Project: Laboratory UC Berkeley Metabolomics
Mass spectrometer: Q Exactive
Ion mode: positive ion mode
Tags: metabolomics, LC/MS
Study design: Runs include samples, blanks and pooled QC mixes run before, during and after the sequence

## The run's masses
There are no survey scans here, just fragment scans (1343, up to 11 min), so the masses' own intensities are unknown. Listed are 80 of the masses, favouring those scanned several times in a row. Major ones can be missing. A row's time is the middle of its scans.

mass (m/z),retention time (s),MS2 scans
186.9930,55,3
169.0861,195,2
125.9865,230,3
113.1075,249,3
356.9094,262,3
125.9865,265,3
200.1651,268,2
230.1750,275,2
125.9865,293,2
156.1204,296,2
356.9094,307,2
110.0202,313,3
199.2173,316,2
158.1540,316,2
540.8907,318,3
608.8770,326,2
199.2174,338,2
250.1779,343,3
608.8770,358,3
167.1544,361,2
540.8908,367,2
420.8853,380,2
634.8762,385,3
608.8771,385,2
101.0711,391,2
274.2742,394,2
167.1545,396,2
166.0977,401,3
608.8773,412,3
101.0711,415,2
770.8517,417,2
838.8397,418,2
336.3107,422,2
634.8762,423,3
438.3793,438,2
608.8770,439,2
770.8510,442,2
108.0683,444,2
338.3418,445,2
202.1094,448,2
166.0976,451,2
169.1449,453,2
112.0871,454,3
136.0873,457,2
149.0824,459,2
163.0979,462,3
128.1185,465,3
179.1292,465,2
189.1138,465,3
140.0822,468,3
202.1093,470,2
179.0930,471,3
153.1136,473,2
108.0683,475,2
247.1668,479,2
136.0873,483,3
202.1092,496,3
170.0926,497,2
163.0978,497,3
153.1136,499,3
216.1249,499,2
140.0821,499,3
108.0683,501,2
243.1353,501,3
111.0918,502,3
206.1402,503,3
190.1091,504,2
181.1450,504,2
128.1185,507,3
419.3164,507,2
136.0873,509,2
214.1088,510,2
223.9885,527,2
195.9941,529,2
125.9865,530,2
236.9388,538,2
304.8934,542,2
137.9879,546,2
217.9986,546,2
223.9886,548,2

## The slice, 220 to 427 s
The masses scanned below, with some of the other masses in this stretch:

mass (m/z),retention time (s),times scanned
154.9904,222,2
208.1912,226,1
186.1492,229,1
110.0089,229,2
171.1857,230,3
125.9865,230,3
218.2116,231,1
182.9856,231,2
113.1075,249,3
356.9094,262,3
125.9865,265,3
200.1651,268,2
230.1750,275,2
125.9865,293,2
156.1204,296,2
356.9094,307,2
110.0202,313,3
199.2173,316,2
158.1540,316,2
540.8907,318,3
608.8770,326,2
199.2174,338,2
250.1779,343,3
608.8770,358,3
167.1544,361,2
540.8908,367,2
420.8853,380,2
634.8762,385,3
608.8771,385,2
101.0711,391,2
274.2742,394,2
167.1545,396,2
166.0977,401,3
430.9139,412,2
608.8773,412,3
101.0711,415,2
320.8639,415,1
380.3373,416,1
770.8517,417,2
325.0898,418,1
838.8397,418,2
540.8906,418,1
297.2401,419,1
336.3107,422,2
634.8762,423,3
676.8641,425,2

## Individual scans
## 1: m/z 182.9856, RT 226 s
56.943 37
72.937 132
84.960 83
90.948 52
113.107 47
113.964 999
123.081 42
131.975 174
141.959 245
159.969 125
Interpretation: Reads as inorganic or metal-containing ion.

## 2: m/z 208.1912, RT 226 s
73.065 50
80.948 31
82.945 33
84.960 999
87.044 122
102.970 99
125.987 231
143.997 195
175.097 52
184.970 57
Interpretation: No confident formula. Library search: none.

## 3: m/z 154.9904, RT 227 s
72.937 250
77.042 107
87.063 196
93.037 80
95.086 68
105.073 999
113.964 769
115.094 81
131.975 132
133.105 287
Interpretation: Likely iron adduct ion: FeC4H7N2O+.

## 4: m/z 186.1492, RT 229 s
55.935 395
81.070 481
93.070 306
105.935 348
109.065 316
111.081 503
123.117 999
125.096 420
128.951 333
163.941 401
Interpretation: Tentative composition C10H20NO2+.
Peak assignments: 81.070 C6H9+; 93.070 C7H9+; 109.065 C7H9O+; 111.081 C7H11O+ (loss of C3H9NO); 123.117 C9H15+ (loss of CH5NO2); 125.096 C8H13O+ (loss of C2H7NO)

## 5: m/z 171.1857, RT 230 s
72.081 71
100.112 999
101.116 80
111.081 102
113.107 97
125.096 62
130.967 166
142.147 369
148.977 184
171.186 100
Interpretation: Likely formula C10H22N2 ([M+H]+, ion C10H23N2+).
Ranked candidates for C10H22N2 [M+H]+: N,N,N',N'-tetraethylethene-1,2-diamine, CCN(C=CN(CC)CC)CC: 0.17; something else: 0.83
Peak assignments: 72.081 C4H10N+ (loss of C6H13N); 100.112 C6H14N+ (loss of C4H9N); 113.107 C6H13N2+ (loss of C4H10); 171.186 C10H23N2+ precursor

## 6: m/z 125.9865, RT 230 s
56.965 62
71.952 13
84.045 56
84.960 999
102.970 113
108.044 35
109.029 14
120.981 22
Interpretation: Likely calcium adduct ion: CaC3H4NO2+.

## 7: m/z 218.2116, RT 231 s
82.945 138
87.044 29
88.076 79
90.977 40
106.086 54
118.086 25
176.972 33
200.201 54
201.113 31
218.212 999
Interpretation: Ion formula C12H28NO2+; adduct and structure open. Likely class: Fatty Acyls.
Peak assignments: 87.044 C4H7O2+; 200.201 C12H26NO+ (loss of H2O); 218.212 C12H28NO2+ precursor

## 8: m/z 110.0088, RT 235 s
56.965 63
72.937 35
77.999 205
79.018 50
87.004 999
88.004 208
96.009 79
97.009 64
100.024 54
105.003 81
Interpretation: Likely magnesium adduct ion: MgC3H4NO2+.

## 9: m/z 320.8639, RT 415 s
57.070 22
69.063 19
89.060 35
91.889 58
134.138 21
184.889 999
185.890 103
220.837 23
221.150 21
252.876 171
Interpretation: Reads as inorganic or metal-containing ion.

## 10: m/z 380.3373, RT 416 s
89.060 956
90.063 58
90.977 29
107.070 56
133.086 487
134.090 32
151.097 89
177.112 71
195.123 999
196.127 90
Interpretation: [M+NH4]+ of C20H42O5; a weak lead is 3,6,9,12-Tetraoxatetracosan-1-ol, CCCCCCCCCCCCOCCOCCOCCOCCO or something close to it. Likely class: Organooxygen compounds.
Peak assignments: 107.070 C4H11O3+; 151.097 C6H15O4+; 195.123 C8H19O5+

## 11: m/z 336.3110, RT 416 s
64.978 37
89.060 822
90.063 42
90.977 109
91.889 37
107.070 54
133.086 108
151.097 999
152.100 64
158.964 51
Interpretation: [M+NH4]+ of C18H38O4; probably Triethylene Glycol Monododecyl Ether, CCCCCCCCCCCCOCCOCCOCCO or a near isomer. Likely class: Organooxygen compounds.
Peak assignments: 107.070 C4H11O3+; 151.097 C6H15O4+

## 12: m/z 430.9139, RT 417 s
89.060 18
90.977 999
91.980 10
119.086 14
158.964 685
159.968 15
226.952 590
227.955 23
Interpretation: Reads as salt cluster ion.

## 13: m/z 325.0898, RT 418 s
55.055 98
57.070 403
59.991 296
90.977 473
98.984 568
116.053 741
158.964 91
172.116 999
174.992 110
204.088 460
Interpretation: Low-mass fragments fit 57.070 C4H9+, 55.055 C4H7+. No confident formula. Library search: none.

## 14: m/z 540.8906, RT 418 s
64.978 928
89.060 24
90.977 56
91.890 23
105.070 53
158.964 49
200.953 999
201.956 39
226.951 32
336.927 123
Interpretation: Reads as inorganic or metal-containing ion.

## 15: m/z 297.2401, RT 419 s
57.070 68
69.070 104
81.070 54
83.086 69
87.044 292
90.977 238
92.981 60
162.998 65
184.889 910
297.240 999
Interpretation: Ion formula C16H34NaO3+; adduct and structure open. Another ion of the same compound would help confirm this.

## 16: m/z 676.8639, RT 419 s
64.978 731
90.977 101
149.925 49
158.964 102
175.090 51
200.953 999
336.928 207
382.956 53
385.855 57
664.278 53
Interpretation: Reads as inorganic or metal-containing ion.

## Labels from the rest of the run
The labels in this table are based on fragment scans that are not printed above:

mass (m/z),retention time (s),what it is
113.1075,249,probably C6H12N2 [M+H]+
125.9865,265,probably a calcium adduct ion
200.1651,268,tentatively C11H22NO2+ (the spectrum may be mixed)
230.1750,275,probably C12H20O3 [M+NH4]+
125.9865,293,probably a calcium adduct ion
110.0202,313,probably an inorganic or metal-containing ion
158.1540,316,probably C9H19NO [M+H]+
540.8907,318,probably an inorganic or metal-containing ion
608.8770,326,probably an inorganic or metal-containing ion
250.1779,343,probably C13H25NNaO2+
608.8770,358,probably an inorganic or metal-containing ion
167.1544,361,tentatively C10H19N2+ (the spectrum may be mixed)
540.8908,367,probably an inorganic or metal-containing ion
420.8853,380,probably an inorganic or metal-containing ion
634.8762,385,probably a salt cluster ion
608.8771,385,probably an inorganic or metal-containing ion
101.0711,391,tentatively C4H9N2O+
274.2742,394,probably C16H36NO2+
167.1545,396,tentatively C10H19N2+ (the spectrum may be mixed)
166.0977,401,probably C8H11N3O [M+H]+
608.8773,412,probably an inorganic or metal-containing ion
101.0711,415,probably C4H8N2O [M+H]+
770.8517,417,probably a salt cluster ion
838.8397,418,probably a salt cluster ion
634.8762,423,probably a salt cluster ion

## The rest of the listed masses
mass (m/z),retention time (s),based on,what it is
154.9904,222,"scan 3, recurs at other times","probably an iron adduct ion (perhaps background, or a peak's tail)"
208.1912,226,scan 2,unlabelled
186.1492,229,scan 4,tentatively C10H20NO2+
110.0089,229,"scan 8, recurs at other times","probably a magnesium adduct ion (perhaps background, or a peak's tail)"
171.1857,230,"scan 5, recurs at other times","probably C10H22N2 [M+H]+ (perhaps background, or a peak's tail)"
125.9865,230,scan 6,probably a calcium adduct ion
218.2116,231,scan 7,C12H28NO2+
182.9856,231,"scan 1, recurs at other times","probably an inorganic or metal-containing ion (perhaps background, or a peak's tail)"
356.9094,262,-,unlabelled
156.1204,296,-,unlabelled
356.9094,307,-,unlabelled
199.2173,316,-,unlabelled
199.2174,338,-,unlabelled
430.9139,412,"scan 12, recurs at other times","probably a salt cluster ion (perhaps background, or a peak's tail)"
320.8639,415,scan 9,probably an inorganic or metal-containing ion
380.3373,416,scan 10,"tentatively 3,6,9,12-Tetraoxatetracosan-1-ol or an isomer, C20H42O5 [M+NH4]+, usually a lab contaminant"
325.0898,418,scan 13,unlabelled
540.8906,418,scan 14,probably an inorganic or metal-containing ion
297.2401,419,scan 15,probably C16H34NaO3+
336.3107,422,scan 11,"likely Triethylene Glycol Monododecyl Ether or an isomer, C18H38O4 [M+NH4]+, usually a lab contaminant"
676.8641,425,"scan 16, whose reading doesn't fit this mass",unlabelled